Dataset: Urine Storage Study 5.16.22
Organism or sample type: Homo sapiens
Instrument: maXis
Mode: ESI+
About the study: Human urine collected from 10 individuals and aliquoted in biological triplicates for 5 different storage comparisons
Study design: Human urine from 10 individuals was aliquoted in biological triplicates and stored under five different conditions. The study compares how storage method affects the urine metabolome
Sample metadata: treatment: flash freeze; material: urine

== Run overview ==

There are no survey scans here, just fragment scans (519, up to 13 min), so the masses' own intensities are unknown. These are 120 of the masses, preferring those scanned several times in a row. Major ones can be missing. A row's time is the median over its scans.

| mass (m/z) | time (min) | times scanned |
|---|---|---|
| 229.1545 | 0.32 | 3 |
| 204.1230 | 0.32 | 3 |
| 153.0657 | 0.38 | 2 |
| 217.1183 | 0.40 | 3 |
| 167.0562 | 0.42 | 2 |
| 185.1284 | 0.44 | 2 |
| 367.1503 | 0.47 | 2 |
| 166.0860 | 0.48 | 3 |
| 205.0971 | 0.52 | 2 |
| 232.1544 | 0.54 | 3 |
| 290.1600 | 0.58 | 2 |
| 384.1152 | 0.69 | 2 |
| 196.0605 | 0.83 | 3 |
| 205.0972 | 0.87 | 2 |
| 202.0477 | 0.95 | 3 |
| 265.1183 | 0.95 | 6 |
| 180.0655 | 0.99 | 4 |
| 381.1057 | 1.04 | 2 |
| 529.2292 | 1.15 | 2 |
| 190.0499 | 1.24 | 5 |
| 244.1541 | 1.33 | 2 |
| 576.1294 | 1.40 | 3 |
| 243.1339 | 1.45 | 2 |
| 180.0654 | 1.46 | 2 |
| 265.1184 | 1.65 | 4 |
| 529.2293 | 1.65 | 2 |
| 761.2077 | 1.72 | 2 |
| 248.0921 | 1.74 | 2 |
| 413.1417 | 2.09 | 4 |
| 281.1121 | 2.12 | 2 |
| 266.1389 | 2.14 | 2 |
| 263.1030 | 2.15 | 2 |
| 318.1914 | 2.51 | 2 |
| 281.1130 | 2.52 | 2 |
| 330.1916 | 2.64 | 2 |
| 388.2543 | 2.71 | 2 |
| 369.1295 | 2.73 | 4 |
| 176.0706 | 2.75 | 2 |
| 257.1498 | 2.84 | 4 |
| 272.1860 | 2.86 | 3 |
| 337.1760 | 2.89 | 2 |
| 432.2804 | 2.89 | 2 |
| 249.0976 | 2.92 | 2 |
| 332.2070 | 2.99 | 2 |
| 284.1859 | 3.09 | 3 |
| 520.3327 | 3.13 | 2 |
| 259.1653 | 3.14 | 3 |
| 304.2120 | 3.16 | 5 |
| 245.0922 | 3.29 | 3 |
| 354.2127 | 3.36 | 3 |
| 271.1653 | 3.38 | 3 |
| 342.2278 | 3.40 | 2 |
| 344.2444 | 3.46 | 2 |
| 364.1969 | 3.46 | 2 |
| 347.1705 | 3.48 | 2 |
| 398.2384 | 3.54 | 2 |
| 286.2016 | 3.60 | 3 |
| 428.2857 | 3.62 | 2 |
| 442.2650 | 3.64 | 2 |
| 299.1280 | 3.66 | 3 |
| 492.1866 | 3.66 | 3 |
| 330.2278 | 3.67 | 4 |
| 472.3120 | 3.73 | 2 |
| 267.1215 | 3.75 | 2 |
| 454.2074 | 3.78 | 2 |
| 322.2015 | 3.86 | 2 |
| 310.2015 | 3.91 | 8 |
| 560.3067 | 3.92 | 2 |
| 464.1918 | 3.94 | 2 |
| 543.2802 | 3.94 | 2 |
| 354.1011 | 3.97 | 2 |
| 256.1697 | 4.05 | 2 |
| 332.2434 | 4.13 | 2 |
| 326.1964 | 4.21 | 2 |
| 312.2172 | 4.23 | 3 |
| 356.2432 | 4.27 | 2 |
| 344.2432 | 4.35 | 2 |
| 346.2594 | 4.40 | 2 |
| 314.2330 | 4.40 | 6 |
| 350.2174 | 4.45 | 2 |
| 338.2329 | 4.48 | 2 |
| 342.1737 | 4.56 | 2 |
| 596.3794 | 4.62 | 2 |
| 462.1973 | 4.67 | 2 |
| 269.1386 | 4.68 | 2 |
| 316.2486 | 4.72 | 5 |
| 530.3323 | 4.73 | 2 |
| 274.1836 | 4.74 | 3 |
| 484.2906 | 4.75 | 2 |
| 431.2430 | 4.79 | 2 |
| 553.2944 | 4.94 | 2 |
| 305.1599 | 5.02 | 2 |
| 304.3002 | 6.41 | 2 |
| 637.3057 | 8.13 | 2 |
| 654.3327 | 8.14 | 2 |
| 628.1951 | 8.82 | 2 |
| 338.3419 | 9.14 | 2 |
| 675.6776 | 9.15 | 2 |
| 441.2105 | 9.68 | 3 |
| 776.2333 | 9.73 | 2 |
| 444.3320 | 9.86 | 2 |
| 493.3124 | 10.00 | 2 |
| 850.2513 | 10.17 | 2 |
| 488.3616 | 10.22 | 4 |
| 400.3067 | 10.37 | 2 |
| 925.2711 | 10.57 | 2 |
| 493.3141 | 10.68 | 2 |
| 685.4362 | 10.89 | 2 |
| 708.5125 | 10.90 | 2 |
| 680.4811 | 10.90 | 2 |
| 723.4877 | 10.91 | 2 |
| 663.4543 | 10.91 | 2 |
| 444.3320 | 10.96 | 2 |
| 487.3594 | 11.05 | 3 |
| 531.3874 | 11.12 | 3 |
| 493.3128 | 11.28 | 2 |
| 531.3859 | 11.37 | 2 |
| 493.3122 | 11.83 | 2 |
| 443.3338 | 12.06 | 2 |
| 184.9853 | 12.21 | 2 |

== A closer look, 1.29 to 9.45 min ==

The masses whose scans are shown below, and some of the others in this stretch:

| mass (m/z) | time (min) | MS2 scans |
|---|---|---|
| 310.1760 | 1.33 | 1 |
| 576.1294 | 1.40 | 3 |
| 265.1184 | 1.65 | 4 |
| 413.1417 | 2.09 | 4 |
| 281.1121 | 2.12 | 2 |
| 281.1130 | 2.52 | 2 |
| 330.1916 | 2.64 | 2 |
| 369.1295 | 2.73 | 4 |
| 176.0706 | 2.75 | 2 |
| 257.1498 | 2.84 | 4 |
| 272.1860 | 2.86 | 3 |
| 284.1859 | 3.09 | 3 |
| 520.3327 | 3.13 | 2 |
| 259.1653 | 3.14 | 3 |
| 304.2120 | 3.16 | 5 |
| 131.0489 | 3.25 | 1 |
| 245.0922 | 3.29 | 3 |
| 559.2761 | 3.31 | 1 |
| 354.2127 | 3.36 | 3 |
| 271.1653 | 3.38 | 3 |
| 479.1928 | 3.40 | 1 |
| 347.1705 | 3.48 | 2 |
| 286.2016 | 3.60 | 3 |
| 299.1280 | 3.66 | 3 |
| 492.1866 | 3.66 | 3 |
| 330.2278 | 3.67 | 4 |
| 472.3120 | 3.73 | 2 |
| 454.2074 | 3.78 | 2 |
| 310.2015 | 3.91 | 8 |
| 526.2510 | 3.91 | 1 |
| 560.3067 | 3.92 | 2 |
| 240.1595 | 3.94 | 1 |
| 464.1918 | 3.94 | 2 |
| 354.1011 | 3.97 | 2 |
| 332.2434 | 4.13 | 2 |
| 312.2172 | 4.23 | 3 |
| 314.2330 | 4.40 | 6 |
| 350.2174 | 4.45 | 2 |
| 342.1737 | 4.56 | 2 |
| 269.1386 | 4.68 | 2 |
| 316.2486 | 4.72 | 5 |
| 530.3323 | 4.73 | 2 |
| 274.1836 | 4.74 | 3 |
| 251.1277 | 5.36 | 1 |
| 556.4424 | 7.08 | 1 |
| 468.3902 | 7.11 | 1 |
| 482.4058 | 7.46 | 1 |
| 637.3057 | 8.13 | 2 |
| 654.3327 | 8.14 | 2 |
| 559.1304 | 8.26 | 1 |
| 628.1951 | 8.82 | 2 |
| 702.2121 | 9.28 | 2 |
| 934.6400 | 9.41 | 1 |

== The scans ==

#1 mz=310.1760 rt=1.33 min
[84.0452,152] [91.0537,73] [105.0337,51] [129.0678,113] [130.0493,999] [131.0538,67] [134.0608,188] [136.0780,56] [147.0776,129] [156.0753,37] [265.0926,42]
Tentative composition C15H24N3O4+. Confidence 0.61.
Peak assignments:
  134.0608 C8H8NO+
  130.0493 C5H8NO3+
  105.0337 C7H5O+
  91.0537 C7H7+
  84.0452 C4H6NO+

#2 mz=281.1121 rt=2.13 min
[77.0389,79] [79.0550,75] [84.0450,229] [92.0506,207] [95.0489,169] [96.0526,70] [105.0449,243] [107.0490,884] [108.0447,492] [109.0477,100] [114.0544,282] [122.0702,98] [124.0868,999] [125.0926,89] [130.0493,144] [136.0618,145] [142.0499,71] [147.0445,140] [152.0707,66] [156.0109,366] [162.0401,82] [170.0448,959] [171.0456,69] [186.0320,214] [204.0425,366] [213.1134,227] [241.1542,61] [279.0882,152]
C13H17N2O5+; most likely C13H16N2O5 as [M+H]+. No structure assigned. Confidence 0.91.
Ranked candidates for C13H16N2O5 [M+H]+:
  5-amino-5-oxo-2-[(2-phenoxyacetyl)amino]pentanoic acid, NC(=O)CCC(NC(=O)COc1ccccc1)C(=O)O (in silico), p=0.22
  something else, p=0.78
Peak assignments:
  170.0448 C7H8NO4+
  162.0401 C5H8NO5+
  152.0707 C8H10NO2+
  147.0445 C9H7O2+
  142.0499 C6H8NO3+
  130.0493 C5H8NO3+
  114.0544 C5H8NO2+
  108.0447 C6H6NO+
  107.0490 C7H7O+
  105.0449 C6H5N2+
  95.0489 C6H7O+
  84.0450 C4H6NO+
  79.0550 C6H7+
  77.0389 C6H5+

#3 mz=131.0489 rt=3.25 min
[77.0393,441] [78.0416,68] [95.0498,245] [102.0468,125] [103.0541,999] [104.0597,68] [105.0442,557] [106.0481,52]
Tentative composition C9H7O+. Possibly formed in the source. Confidence 0.90.
Peak assignments:
  103.0541 C8H7+ loss of CO
  102.0468 C8H6+•
  77.0393 C6H5+ loss of C3H2O

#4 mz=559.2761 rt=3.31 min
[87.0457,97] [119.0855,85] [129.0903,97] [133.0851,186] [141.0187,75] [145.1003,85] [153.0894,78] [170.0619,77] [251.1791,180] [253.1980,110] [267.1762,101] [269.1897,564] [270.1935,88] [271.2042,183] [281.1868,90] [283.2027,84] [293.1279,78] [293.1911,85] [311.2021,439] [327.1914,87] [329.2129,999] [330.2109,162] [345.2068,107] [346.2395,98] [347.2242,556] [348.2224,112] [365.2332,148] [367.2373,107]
By mass alone: 119.0855 C9H11+.

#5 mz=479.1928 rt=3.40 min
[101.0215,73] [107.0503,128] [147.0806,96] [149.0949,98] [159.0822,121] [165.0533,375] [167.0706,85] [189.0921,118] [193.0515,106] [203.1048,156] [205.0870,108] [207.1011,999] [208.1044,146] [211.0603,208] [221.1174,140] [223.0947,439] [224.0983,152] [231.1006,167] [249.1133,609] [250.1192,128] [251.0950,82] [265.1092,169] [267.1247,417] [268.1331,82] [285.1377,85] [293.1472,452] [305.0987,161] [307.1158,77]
By mass alone: 167.0706 C9H11O3+.

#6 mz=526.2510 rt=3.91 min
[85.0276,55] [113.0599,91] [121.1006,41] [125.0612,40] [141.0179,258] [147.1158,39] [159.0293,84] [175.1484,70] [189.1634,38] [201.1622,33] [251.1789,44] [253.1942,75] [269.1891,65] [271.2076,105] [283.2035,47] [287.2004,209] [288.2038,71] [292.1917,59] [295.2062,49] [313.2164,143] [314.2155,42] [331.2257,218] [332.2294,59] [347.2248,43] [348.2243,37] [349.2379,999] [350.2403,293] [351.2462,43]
By mass alone: 141.0179 C6H5O4+, 113.0599 C6H9O2+.

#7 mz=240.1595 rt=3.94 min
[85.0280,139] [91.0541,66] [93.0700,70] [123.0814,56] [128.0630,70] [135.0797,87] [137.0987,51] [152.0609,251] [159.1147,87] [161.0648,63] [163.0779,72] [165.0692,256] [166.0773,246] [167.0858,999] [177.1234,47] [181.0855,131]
Tentative composition C13H22NO3+. Some main peaks are unassigned, so the spectrum may be mixed.

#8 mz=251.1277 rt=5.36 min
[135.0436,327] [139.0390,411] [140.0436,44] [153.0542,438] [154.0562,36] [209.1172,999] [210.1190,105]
C14H19O4+; most likely C14H18O4 as [M+H]+. No structure assigned. Confidence 0.79.
Peak assignments:
  209.1172 C12H17O3+ loss of C2H2O
  153.0542 C8H9O3+ loss of C6H10O
  139.0390 C7H7O3+
  135.0436 C8H7O2+

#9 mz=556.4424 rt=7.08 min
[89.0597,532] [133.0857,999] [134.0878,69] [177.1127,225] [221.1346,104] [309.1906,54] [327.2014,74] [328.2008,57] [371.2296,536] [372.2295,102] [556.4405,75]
Likely Octaethylene glycol monododecyl ether, CCCCCCCCCCCCOCCOCCOCCOCCOCCOCCOCCOCCO or a close isomer (C28H58O9, [M+NH4]+). Confidence 0.74. Likely class: Organooxygen compounds.
Peak assignments:
  556.4405 precursor
  327.2014 C14H31O8+
  177.1127 C8H17O4+
  133.0857 C6H13O3+
  89.0597 C4H9O2+

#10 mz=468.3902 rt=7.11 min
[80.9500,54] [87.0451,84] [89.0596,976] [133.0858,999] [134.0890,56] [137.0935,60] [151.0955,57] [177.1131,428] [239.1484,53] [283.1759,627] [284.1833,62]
C24H54NO7+; most likely C24H50O7 as [M+NH4]+. No structure assigned. Confidence 0.83. Likely class: Organooxygen compounds.
Ranked candidates for C24H50O7 [M+NH4]+:
  Hexaethylene glycol monododecyl ether, CCCCCCCCCCCCOCCOCCOCCOCCOCCOCCO, p=0.38
  CCCCCCCCCCC(C)OCCOCCOCCOCCOCCOCCO (in silico), p=0.05
  something else, p=0.57
Peak assignments:
  239.1484 C10H23O6+
  151.0955 C6H15O4+

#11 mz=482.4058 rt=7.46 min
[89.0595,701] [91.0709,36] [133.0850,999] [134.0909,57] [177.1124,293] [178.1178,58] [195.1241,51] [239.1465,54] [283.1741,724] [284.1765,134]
C25H56NO7+; most likely C25H52O7 as [M+NH4]+. No structure assigned. Confidence 0.88. Likely class: Organooxygen compounds.
Ranked candidates for C25H52O7 [M+NH4]+:
  CCCCCCCCCCCCCOCCOCCOCCOCCOCCOCCO, p=0.27
  CCCCCCCCCCCC(C)OCCOCCOCCOCCOCCOCCO (in silico), p=0.08
  something else, p=0.65
Peak assignments:
  283.1741 C12H27O7+

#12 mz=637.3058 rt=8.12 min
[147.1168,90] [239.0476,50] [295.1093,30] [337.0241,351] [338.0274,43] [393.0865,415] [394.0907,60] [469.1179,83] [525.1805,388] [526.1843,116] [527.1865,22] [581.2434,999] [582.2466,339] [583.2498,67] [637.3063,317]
Tentative composition C33H51O8P2+. Confidence 0.58.
Ranked candidates for C33H50O8P2 [M+H]+:
  CC(C)(C)c1ccc(OP2(=O)OCC3(CO2)COP(=O)(Oc2ccc(C(C)(C)C)cc2C(C)(C)C)OC3)c(C(C)(C)C)c1, p=0.47
  something else, p=0.53
Peak assignments:
  637.3063 precursor
  581.2434 C29H43O8P2+ loss of C4H8
  525.1805 C25H35O8P2+
  469.1179 C21H27O8P2+
  393.0865 C15H23O8P2+
  337.0241 C11H15O8P2+
  147.1168 C11H15+

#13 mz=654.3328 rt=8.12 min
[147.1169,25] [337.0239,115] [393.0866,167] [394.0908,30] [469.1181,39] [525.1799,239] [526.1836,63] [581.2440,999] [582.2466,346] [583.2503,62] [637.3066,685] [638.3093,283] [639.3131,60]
Tentative composition C33H54NO8P2+. The call may need more than this one scan. Confidence 0.60.
Ranked candidates for C33H50O8P2 [M+NH4]+:
  CC(C)(C)c1ccc(OP2(=O)OCC3(CO2)COP(=O)(Oc2ccc(C(C)(C)C)cc2C(C)(C)C)OC3)c(C(C)(C)C)c1, p=0.30
  something else, p=0.70
Peak assignments:
  637.3066 C33H51O8P2+ loss of NH3
  581.2440 C29H43O8P2+ loss of C4H11N
  525.1799 C25H35O8P2+
  393.0866 C15H23O8P2+
  337.0239 C11H15O8P2+

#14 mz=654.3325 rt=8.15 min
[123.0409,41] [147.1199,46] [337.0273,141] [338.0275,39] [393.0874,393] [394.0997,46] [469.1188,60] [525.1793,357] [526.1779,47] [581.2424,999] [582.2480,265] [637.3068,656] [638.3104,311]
Tentative composition C33H54NO8P2+. The call may need more than this one scan. Confidence 0.66.
Peak assignments:
  637.3068 C33H51O8P2+ loss of NH3
  581.2424 C29H43O8P2+ loss of C4H11N
  525.1793 C25H35O8P2+
  393.0874 C18H21NO5P2+•

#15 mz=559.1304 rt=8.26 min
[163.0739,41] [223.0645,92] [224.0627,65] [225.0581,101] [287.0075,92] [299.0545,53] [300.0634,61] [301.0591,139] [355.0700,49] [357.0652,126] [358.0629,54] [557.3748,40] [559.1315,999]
Reads as siloxane background ion. A better scan would help confirm this. Confidence 0.93.

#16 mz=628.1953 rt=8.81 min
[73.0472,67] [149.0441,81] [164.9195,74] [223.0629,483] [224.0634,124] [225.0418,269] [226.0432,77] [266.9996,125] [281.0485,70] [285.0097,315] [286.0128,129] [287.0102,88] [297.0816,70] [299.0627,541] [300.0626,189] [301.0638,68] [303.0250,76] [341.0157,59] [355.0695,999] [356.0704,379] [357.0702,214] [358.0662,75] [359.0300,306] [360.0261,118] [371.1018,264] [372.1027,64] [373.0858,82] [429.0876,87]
Reads as siloxane background ion. Confidence 0.95.

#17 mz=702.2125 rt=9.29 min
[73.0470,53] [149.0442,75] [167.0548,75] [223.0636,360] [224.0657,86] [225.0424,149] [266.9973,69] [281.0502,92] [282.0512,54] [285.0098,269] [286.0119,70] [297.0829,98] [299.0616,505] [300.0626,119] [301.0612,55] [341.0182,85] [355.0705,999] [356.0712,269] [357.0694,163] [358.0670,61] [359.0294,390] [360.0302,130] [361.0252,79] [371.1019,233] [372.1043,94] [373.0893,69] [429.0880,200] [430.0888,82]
Reads as siloxane background ion. Confidence 0.95.

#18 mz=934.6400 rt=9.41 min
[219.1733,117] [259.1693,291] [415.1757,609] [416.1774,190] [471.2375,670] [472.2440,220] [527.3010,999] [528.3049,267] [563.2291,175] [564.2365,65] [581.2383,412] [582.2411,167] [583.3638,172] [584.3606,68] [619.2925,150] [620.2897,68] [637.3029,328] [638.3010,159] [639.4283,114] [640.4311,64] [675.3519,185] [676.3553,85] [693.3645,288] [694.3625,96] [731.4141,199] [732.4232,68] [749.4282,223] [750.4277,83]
Tentatively CC(C)(C)c1cc(CCC(=O)OCC(CO)(COC(=O)CCc2cc(C(C)(C)C)c(O)c(C(C)(C)C)c2)COC(=O)CCc2cc(C(C)(C)C)c(O)c(C(C)(C)C)c2)cc(C(C)(C)C)c1O (C56H84O10, [M+NH4]+). A better scan would help confirm this. Confidence 0.64.
Ranked candidates for C56H84O10 [M+NH4]+:
  CC(C)(C)c1cc(CCC(=O)OCC(CO)(COC(=O)CCc2cc(C(C)(C)C)c(O)c(C(C)(C)C)c2)COC(=O)CCc2cc(C(C)(C)C)c(O)c(C(C)(C)C)c2)cc(C(C)(C)C)c1O, p=0.64
  something else, p=0.36
Peak assignments:
  693.3645 C40H53O10+
  639.4283 C42H57NO4+•
  583.3638 C35H51O7+
  581.2383 C32H37O10+
  527.3010 C31H43O7+
  472.2440 C27H36O7+•
  471.2375 C27H35O7+
  415.1757 C23H27O7+
  259.1693 C17H23O2+
  219.1733 C15H23O+

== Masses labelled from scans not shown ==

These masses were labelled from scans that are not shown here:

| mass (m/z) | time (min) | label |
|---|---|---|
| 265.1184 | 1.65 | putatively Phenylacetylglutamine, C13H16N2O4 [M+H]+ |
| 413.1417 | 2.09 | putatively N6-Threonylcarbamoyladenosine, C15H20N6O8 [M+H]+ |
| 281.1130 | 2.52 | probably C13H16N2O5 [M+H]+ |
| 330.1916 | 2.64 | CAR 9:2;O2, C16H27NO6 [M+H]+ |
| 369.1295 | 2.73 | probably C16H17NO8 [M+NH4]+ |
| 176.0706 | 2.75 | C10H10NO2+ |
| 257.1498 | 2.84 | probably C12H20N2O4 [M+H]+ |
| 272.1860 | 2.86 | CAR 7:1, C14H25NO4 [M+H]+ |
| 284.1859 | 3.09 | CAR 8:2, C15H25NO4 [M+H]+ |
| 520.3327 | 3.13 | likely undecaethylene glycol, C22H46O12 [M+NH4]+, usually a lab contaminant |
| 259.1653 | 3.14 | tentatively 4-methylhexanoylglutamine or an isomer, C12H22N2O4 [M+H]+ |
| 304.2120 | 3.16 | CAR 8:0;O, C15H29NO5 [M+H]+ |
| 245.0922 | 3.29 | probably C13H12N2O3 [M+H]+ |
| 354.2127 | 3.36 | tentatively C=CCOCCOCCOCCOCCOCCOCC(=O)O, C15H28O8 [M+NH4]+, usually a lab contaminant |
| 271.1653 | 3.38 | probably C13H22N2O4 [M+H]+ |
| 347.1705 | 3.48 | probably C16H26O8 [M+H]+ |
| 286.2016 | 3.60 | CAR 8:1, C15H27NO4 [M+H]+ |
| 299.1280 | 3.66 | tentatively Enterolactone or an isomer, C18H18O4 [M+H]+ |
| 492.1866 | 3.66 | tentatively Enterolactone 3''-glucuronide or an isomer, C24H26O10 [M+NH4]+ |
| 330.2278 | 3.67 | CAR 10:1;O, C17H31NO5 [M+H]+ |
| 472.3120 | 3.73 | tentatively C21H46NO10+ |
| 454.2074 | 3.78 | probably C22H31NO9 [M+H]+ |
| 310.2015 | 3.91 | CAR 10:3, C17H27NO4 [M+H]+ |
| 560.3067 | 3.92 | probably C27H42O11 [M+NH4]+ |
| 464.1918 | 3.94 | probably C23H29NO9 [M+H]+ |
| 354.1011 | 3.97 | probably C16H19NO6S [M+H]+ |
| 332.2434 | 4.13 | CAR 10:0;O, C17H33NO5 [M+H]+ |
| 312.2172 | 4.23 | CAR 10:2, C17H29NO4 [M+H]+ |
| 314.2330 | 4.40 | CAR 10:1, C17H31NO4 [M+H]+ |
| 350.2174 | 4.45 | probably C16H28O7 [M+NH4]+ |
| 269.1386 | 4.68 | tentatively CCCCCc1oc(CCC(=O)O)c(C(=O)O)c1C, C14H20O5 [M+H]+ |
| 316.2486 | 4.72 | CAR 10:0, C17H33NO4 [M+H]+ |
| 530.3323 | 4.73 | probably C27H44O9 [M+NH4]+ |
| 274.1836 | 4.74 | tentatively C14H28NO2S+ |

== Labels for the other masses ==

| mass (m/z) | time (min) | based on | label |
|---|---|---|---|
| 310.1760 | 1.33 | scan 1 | tentatively C15H24N3O4+ |
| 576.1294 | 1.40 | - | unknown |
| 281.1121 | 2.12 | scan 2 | probably C13H16N2O5 [M+H]+ |
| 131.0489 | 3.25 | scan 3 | tentatively C9H7O+ |
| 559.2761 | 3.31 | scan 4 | unknown |
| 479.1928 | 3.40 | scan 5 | unknown |
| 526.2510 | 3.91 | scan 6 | unknown |
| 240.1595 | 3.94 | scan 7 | tentatively C13H22NO3+ (the spectrum may be mixed) |
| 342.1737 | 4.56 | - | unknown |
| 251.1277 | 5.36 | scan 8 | probably C14H18O4 [M+H]+ |
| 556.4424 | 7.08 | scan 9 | likely Octaethylene glycol monododecyl ether or an isomer, C28H58O9 [M+NH4]+, usually a lab contaminant |
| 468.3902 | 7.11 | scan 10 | probably C24H50O7 [M+NH4]+ |
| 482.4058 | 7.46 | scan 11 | probably C25H52O7 [M+NH4]+, in a PEG-type series, so probably a contaminant |
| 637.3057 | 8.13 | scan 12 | tentatively C33H51O8P2+ |
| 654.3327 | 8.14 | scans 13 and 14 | tentatively C33H54NO8P2+ |
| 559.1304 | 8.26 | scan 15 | probably a siloxane background ion |
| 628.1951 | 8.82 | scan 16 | probably a siloxane background ion |
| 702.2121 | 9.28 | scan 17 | probably a siloxane background ion |
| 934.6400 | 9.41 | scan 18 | tentatively CC(C)(C)c1cc(CCC(=O)OCC(CO)(COC(=O)CCc2cc(C(C)(C)C)c(O)c(C(C)(C)C)c2)COC(=O)CCc2cc(C(C)(C)C)c(O)c(C(C)(C)C)c2)cc(C(C)(C)C)c1O, C56H84O10 [M+NH4]+, usually a lab contaminant |